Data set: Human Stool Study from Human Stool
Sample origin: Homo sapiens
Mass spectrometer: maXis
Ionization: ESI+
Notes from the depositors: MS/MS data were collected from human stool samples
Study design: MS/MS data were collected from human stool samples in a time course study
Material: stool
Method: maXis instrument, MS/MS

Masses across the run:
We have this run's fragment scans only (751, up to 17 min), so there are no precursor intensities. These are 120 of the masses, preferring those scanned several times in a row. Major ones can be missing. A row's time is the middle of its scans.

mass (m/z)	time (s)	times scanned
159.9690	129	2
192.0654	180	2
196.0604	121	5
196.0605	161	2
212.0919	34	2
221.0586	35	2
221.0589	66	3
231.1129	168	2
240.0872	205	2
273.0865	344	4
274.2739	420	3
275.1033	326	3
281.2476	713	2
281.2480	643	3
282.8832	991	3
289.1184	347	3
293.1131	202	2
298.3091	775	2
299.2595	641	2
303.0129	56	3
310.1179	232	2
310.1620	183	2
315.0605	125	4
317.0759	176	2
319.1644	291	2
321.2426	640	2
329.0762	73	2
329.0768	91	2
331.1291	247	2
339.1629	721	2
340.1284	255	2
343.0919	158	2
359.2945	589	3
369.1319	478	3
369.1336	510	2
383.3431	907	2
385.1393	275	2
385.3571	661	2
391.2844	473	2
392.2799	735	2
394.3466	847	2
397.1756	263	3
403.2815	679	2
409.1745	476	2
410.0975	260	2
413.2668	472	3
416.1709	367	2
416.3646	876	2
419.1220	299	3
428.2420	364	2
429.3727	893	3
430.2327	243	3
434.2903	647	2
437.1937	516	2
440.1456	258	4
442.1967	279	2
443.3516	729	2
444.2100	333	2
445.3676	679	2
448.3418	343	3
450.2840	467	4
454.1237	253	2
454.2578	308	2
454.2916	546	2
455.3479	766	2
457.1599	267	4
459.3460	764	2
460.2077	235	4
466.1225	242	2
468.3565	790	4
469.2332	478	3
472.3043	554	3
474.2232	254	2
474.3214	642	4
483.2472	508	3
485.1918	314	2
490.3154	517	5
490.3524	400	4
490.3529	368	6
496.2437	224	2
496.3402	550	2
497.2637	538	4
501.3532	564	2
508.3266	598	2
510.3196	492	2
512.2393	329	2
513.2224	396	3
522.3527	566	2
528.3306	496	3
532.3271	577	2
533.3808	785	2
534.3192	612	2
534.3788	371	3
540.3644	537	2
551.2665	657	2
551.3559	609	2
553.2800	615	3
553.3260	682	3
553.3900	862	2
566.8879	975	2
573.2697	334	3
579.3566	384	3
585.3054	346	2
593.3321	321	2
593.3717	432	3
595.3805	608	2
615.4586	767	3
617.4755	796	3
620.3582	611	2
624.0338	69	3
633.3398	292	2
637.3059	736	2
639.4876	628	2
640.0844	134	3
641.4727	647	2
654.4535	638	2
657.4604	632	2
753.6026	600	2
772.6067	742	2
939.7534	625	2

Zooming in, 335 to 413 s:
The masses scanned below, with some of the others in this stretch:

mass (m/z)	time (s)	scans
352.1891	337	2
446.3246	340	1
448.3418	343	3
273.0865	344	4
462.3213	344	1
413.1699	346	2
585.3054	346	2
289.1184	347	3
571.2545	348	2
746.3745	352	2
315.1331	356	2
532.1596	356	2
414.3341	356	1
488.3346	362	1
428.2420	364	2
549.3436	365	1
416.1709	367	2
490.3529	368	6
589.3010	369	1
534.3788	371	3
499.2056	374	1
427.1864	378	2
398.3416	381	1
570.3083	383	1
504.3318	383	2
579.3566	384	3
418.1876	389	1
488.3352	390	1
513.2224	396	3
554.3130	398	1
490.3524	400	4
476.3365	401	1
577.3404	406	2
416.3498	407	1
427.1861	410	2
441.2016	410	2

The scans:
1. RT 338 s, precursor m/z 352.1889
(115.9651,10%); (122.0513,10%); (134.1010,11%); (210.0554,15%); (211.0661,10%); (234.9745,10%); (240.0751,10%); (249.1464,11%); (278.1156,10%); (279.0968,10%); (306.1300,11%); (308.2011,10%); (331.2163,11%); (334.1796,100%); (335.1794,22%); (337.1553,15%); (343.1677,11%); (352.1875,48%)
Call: Mass differences fit H2O to 334.1796, CO2 to 308.2011. Tentative formulas, best first: C14H30N3O5S+, score 0.11. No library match.

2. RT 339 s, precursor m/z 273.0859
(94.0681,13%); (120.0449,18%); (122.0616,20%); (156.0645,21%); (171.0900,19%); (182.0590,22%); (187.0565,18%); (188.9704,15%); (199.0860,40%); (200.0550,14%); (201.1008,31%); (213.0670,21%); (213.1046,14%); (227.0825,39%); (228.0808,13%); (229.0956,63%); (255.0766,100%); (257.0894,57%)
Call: C14H13N2O4+; most likely C14H12N2O4 as [M+H]+. No structure assigned.
Fragment ions: 255.0766 C14H11N2O3+; 229.0956 C13H13N2O2+; 227.0825 C13H11N2O2+; 213.0670 C12H9N2O2+; 201.1008 C12H13N2O+; 199.0860 C12H11N2O+; 182.0590 C12H8NO+; 122.0616 C7H8NO+; 120.0449 C7H6NO+

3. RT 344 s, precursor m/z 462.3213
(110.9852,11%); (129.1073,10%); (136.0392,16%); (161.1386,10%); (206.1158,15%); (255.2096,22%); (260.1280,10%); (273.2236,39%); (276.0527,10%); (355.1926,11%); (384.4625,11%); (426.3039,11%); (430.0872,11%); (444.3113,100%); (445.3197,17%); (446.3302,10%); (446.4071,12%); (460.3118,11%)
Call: Best ion formula, uncertain: C27H44NO5+.
Fragment ions: 444.3113 C27H42NO4+; 426.3039 C27H40NO3+; 273.2236 C19H29O+; 260.1280 C15H18NO3+; 255.2096 C19H27+; 136.0392 C7H6NO2+

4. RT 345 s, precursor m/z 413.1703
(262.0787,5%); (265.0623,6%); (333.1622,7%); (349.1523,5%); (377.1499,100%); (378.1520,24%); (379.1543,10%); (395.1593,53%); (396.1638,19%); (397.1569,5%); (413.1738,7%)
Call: C22H25N2O6+; most likely C22H24N2O6 as [M+H]+. No structure assigned.
Fragment ions: 413.1738 precursor; 395.1593 C22H23N2O5+; 377.1499 C22H21N2O4+; 333.1622 C21H21N2O2+

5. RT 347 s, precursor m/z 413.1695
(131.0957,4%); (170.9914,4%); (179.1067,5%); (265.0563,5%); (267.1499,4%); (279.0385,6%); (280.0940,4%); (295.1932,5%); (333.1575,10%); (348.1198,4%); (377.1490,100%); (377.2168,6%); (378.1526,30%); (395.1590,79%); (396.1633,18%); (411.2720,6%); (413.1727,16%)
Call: C22H25N2O6+; most likely C22H24N2O6 as [M+H]+. No structure assigned.
Fragment ions: 413.1727 precursor; 395.1590 C22H23N2O5+; 377.1490 C22H21N2O4+; 348.1198 C21H18NO4+; 267.1499 C17H19N2O+; 179.1067 C11H15O2+

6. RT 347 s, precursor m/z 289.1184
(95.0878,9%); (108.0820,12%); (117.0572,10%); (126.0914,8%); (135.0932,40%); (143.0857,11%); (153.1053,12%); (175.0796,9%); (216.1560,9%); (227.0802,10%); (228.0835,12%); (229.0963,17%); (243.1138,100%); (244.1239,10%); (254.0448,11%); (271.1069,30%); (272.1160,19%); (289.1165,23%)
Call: C15H17N2O4+; most likely C15H16N2O4 as [M+H]+. No structure assigned.
Fragment ions: 289.1165 precursor; 271.1069 C15H15N2O3+; 243.1138 C14H15N2O2+; 229.0963 C13H13N2O2+; 227.0802 C13H11N2O2+; 143.0857 C11H11+; 135.0932 C8H11N2+; 126.0914 C7H12NO+; 108.0820 C7H10N+

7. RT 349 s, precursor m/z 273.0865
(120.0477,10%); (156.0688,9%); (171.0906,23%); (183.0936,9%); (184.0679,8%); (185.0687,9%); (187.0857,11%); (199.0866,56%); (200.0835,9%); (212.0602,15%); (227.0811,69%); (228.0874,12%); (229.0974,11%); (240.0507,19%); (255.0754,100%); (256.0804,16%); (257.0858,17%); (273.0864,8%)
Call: C14H13N2O4+; most likely C14H12N2O4 as [M+H]+. No structure assigned.
Fragment ions: 273.0864 precursor; 255.0754 C14H11N2O3+; 229.0974 C13H13N2O2+; 227.0811 C13H11N2O2+; 199.0866 C12H11N2O+; 187.0857 C11H11N2O+; 183.0936 C12H11N2+; 171.0906 C11H11N2+

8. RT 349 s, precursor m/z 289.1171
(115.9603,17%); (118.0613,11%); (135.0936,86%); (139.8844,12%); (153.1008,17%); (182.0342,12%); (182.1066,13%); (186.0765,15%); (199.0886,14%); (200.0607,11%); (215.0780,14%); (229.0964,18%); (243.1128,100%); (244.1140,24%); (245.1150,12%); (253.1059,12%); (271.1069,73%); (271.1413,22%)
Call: C15H17N2O4+; most likely C15H16N2O4 as [M+H]+. No structure assigned.
Candidates for C15H16N2O4 [M+H]+, with the chance of each: Apaziquone, Cn1c(C=CCO)c(CO)c2c1C(=O)C=C(N1CC1)C2=O 0.47; other 0.53
Fragment ions: 271.1069 C15H15N2O3+; 243.1128 C14H15N2O2+; 229.0964 C13H13N2O2+; 199.0886 C12H11N2O+; 186.0765 C8H12NO4+; 153.1008 C8H13N2O+; 135.0936 C8H11N2+

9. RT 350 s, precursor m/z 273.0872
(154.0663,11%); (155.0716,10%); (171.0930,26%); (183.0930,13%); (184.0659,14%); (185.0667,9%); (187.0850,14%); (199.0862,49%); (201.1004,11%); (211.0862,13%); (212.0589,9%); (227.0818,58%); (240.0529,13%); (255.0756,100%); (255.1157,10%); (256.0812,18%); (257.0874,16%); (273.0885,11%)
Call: C14H13N2O4+; most likely C14H12N2O4 as [M+H]+. No structure assigned.
Fragment ions: 273.0885 precursor; 255.0756 C14H11N2O3+; 227.0818 C13H11N2O2+; 211.0862 C13H11N2O+; 201.1004 C12H13N2O+; 199.0862 C12H11N2O+; 187.0850 C11H11N2O+; 183.0930 C12H11N2+; 171.0930 C11H11N2+; 154.0663 C11H8N+

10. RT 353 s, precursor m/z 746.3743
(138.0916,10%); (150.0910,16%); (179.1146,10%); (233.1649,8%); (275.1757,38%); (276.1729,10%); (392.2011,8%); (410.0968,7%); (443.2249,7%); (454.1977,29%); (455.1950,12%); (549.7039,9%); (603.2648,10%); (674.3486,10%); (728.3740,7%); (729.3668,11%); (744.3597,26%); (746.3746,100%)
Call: Tentative formulas, best first: C39H56NO13+, score 0.11. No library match.

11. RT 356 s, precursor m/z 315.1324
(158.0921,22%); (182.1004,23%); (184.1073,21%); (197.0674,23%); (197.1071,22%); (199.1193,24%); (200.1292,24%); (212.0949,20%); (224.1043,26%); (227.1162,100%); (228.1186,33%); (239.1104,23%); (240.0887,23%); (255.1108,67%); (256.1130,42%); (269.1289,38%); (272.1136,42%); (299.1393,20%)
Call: Best ion formula, uncertain: C17H19N2O4+.
Fragment ions: 269.1289 C16H17N2O2+; 255.1108 C15H15N2O2+; 197.1071 C13H13N2+

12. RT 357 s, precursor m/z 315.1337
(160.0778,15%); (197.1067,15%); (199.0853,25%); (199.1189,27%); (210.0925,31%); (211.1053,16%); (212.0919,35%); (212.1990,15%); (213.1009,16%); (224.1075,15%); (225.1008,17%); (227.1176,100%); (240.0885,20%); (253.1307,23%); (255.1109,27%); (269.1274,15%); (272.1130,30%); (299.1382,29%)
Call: C17H19N2O4+; most likely C17H18N2O4 as [M+H]+. No structure assigned.
Fragment ions: 269.1274 C16H17N2O2+; 255.1109 C15H15N2O2+; 227.1176 C14H15N2O+; 225.1008 C14H13N2O+; 224.1075 C15H14NO+; 213.1009 C13H13N2O+; 212.0919 C10H14NO4+; 210.0925 C14H12NO+; 199.0853 C12H11N2O+; 197.1067 C13H13N2+; 160.0778 C10H10NO+

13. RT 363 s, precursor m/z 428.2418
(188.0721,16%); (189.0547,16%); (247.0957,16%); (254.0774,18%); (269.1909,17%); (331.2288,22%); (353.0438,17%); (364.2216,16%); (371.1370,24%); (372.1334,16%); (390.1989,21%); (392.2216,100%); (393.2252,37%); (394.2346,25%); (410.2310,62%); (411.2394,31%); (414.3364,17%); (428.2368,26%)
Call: Best ion formula, uncertain: C25H34NO5+.
Fragment ions: 410.2310 C25H32NO4+; 392.2216 C25H30NO3+; 331.2288 C21H31O3+; 269.1909 C19H25O+; 247.0957 C14H15O4+; 189.0547 C11H9O3+; 188.0721 C11H10NO2+

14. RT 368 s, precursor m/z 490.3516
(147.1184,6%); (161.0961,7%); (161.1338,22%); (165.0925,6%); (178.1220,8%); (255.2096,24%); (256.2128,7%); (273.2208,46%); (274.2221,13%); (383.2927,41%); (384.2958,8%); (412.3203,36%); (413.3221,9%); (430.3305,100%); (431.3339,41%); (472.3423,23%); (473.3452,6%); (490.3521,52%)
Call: C29H48NO5+; most likely C29H47NO5 as [M+H]+. No structure assigned. Likely class: Steroids and steroid derivatives.
Candidates for C29H47NO5 [M+H]+, with the chance of each: CC(=O)OC1CC(CO)CNC12OC1CC3C4CCC5CC(O)CCC5(C)C4CCC3(C)C1C2C (in silico) 0.15; CC(=O)OC1CCC2(C)C(CCC3C2CCC2(C)C3CC3OC4(NCC(CO)CC4O)C(C)C32)C1 (in silico) 0.03; other 0.82
Fragment ions: 490.3521 precursor; 472.3423 C29H46NO4+; 430.3305 C27H44NO3+; 412.3203 C27H42NO2+; 383.2927 C26H39O2+; 273.2208 C19H29O+; 255.2096 C19H27+; 178.1220 C11H16NO+; 165.0925 C10H13O2+; 161.1338 C12H17+; 161.0961 C11H13O+; 147.1184 C11H15+

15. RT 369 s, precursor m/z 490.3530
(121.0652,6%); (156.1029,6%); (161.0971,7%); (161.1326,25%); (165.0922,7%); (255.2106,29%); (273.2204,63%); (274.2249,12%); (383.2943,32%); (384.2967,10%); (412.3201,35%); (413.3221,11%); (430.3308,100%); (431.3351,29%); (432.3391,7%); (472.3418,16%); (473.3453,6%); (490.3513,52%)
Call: The ion is C29H48NO5+. Likely class: Steroids and steroid derivatives.
Fragment ions: 490.3513 precursor; 472.3418 C29H46NO4+; 430.3308 C27H44NO3+; 412.3201 C27H42NO2+; 383.2943 C26H39O2+; 273.2204 C19H29O+; 255.2106 C19H27+; 165.0922 C10H13O2+; 161.1326 C12H17+; 161.0971 C11H13O+; 156.1029 C8H14NO2+; 121.0652 C8H9O+

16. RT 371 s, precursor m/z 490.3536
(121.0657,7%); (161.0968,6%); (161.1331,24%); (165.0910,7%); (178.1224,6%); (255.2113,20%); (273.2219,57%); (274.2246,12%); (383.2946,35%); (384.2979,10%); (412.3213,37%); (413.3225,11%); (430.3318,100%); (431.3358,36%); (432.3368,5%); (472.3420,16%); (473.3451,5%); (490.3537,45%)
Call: C29H48NO5+; most likely C29H47NO5 as [M+H]+. No structure assigned. Likely class: Steroids and steroid derivatives.
Candidates for C29H47NO5 [M+H]+, with the chance of each: CC(=O)OC1CC(CO)CNC12OC1CC3C4CCC5CC(O)CCC5(C)C4CCC3(C)C1C2C (in silico) 0.15; CC(=O)OC1CCC2(C)C(CCC3C2CCC2(C)C3CC3OC4(NCC(CO)CC4O)C(C)C32)C1 (in silico) 0.03; other 0.82
Fragment ions: 490.3537 precursor; 472.3420 C29H46NO4+; 430.3318 C27H44NO3+; 412.3213 C27H42NO2+; 383.2946 C26H39O2+; 273.2219 C19H29O+; 255.2113 C19H27+; 178.1224 C11H16NO+; 165.0910 C10H13O2+; 161.1331 C12H17+; 161.0968 C11H13O+; 121.0657 C8H9O+

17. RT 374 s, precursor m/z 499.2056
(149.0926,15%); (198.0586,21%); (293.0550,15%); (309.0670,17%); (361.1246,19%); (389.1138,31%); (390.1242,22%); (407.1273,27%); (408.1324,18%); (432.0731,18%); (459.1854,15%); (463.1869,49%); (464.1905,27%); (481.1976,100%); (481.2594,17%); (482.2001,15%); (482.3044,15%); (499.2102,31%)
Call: Mass differences fit H2O to 481.1976, 2 H2O to 463.1869. No confident formula. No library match.

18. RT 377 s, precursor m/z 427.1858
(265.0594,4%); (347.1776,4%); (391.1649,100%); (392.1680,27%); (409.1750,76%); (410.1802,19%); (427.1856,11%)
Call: C23H27N2O6+; most likely C23H26N2O6 as [M+H]+. No structure assigned. Likely class: Diazanaphthalenes.
Fragment ions: 427.1856 precursor; 409.1750 C23H25N2O5+; 391.1649 C23H23N2O4+; 347.1776 C22H23N2O2+; 265.0594 C15H9N2O3+

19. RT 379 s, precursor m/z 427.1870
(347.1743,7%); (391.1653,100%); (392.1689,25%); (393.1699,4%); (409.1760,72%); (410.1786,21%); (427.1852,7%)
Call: C23H27N2O6+; most likely C23H26N2O6 as [M+H]+. No structure assigned. Likely class: Diazanaphthalenes.
Fragment ions: 427.1852 precursor; 409.1760 C23H25N2O5+; 391.1653 C23H23N2O4+; 347.1743 C22H23N2O2+

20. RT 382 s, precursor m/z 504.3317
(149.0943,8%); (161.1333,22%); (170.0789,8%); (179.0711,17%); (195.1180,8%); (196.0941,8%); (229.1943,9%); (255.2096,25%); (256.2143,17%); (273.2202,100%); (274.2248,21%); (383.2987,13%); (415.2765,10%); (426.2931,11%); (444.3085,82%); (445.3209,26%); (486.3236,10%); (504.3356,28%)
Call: C29H46NO6+; most likely C29H45NO6 as [M+H]+. No structure assigned. Likely class: Steroids and steroid derivatives.
Candidates for C29H45NO6 [M+H]+, with the chance of each: CC(=O)OC1CC(C(=O)O)CNC12OC1CC3C4CCC5CC(O)CCC5(C)C4CCC3(C)C1C2C (in silico) 0.11; other 0.89
Fragment ions: 504.3356 precursor; 486.3236 C29H44NO5+; 444.3085 C27H42NO4+; 383.2987 C26H39O2+; 273.2202 C19H29O+; 255.2096 C19H27+; 229.1943 C17H25+; 195.1180 C15H15+; 179.0711 C10H11O3+; 161.1333 C12H17+

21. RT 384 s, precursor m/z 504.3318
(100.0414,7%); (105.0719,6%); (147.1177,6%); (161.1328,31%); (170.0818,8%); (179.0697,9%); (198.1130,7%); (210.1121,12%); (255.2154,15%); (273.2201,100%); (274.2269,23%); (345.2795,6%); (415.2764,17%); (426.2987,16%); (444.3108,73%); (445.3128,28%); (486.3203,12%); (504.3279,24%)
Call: C29H46NO6+; most likely C29H45NO6 as [M+H]+. No structure assigned. Likely class: Steroids and steroid derivatives.
Candidates for C29H45NO6 [M+H]+, with the chance of each: CC(=O)OC1CC(C(=O)O)CNC12OC1CC3C4CCC5CC(O)CCC5(C)C4CCC3(C)C1C2C (in silico) 0.11; other 0.89
Fragment ions: 504.3279 precursor; 486.3203 C29H44NO5+; 444.3108 C27H42NO4+; 426.2987 C27H40NO3+; 345.2795 C23H37O2+; 273.2201 C19H29O+; 210.1121 C11H16NO3+; 198.1130 C10H16NO3+; 179.0697 C10H11O3+; 170.0818 C8H12NO3+; 161.1328 C12H17+; 147.1177 C11H15+; 105.0719 C8H9+; 100.0414 C4H6NO2+

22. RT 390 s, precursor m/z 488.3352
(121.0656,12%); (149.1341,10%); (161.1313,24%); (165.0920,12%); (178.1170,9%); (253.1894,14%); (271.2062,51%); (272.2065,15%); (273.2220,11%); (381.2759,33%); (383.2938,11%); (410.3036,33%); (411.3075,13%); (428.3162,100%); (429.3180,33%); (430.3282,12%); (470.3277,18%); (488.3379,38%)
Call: C29H46NO5+; most likely C29H45NO5 as [M+H]+. No structure assigned. Likely class: Steroids and steroid derivatives.
Fragment ions: 488.3379 precursor; 470.3277 C29H44NO4+; 430.3282 C27H44NO3+; 428.3162 C27H42NO3+; 410.3036 C27H40NO2+; 383.2938 C26H39O2+; 381.2759 C26H37O2+; 273.2220 C19H29O+; 271.2062 C19H27O+; 165.0920 C10H13O2+; 161.1313 C12H17+; 149.1341 C11H17+; 121.0656 C8H9O+

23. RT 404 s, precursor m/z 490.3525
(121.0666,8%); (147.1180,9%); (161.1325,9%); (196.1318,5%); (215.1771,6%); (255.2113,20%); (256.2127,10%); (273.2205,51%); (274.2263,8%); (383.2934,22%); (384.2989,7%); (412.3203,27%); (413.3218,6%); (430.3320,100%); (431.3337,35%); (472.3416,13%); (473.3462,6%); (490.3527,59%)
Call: C29H48NO5+; most likely C29H47NO5 as [M+H]+. No structure assigned. Likely class: Steroids and steroid derivatives.
Candidates for C29H47NO5 [M+H]+, with the chance of each: CC(=O)OC1CC(CO)CNC12OC1CC3C4CCC5CC(O)CCC5(C)C4CCC3(C)C1C2C (in silico) 0.15; CC(=O)OC1CCC2(C)C(CCC3C2CCC2(C)C3CC3OC4(NCC(CO)CC4O)C(C)C32)C1 (in silico) 0.03; other 0.82
Fragment ions: 490.3527 precursor; 472.3416 C29H46NO4+; 430.3320 C27H44NO3+; 412.3203 C27H42NO2+; 383.2934 C26H39O2+; 273.2205 C19H29O+; 255.2113 C19H27+; 196.1318 C11H18NO2+; 161.1325 C12H17+; 147.1180 C11H15+; 121.0666 C8H9O+

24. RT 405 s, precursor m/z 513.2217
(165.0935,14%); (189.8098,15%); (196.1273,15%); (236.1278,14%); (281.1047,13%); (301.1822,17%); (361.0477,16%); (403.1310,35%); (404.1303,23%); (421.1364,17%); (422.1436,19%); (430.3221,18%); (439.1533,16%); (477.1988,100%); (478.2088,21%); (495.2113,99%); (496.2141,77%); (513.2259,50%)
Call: Mass differences fit H2O to 495.2113, 2 H2O to 477.1988. No confident formula. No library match.

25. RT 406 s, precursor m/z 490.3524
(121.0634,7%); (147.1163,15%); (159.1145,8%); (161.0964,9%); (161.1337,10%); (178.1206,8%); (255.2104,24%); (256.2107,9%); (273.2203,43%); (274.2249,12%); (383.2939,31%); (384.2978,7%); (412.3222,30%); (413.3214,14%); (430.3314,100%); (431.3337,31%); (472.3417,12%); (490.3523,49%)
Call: C29H48NO5+; most likely C29H47NO5 as [M+H]+. No structure assigned. Likely class: Steroids and steroid derivatives.
Candidates for C29H47NO5 [M+H]+, with the chance of each: CC(=O)OC1CC(CO)CNC12OC1CC3C4CCC5CC(O)CCC5(C)C4CCC3(C)C1C2C (in silico) 0.15; CC(=O)OC1CCC2(C)C(CCC3C2CCC2(C)C3CC3OC4(NCC(CO)CC4O)C(C)C32)C1 (in silico) 0.03; other 0.82
Fragment ions: 490.3523 precursor; 472.3417 C29H46NO4+; 430.3314 C27H44NO3+; 412.3222 C27H42NO2+; 383.2939 C26H39O2+; 273.2203 C19H29O+; 255.2104 C19H27+; 161.1337 C12H17+; 161.0964 C11H13O+; 147.1163 C11H15+; 121.0634 C8H9O+

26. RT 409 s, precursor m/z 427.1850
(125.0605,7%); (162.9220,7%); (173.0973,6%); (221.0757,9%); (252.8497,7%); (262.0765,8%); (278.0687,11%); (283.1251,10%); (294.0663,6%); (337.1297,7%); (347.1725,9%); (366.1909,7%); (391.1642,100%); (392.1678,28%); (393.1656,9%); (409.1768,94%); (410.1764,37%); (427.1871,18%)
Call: Best ion formula, uncertain: C23H27N2O6+.
Fragment ions: 427.1871 precursor; 409.1768 C23H25N2O5+; 391.1642 C23H23N2O4+; 283.1251 C20H15N2+; 221.0757 C7H13N2O6+; 173.0973 C12H13O+; 125.0605 C7H9O2+

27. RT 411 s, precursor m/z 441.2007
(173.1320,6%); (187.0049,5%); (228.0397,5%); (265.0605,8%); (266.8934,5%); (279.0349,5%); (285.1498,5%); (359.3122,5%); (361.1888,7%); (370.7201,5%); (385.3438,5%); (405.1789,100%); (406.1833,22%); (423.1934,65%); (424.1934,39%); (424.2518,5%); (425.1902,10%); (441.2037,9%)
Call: C24H29N2O6+; most likely C24H28N2O6 as [M+H]+. No structure assigned.
Fragment ions: 441.2037 precursor; 423.1934 C24H27N2O5+; 405.1789 C24H25N2O4+; 285.1498 C18H21O3+; 265.0605 C15H9N2O3+; 173.1320 C13H17+

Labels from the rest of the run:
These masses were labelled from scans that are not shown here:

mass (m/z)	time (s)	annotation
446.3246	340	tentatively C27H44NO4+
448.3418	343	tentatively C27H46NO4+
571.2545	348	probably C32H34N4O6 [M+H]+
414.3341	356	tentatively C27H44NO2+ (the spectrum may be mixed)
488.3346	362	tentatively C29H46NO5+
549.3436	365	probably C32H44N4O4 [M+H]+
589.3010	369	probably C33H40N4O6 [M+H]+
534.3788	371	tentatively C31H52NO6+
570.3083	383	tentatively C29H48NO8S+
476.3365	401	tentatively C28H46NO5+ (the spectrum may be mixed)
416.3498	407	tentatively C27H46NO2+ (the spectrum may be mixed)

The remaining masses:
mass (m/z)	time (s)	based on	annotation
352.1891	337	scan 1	unassigned
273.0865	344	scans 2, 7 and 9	probably C14H12N2O4 [M+H]+
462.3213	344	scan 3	tentatively C27H44NO5+
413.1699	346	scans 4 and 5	probably C22H24N2O6 [M+H]+
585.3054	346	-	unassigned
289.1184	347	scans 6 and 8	probably C15H16N2O4 [M+H]+
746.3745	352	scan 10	unassigned
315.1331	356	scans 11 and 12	probably C17H18N2O4 [M+H]+
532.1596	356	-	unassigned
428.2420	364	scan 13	tentatively C25H34NO5+
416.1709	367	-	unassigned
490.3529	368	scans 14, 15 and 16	probably C29H47NO5 [M+H]+
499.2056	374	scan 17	unassigned
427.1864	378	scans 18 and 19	probably C23H26N2O6 [M+H]+
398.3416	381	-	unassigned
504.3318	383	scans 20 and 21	probably C29H45NO6 [M+H]+
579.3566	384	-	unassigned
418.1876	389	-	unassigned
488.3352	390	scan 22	probably C29H45NO5 [M+H]+
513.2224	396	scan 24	unassigned
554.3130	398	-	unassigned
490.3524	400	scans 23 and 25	probably C29H47NO5 [M+H]+
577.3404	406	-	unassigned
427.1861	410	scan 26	tentatively C23H27N2O6+
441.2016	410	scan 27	probably C24H28N2O6 [M+H]+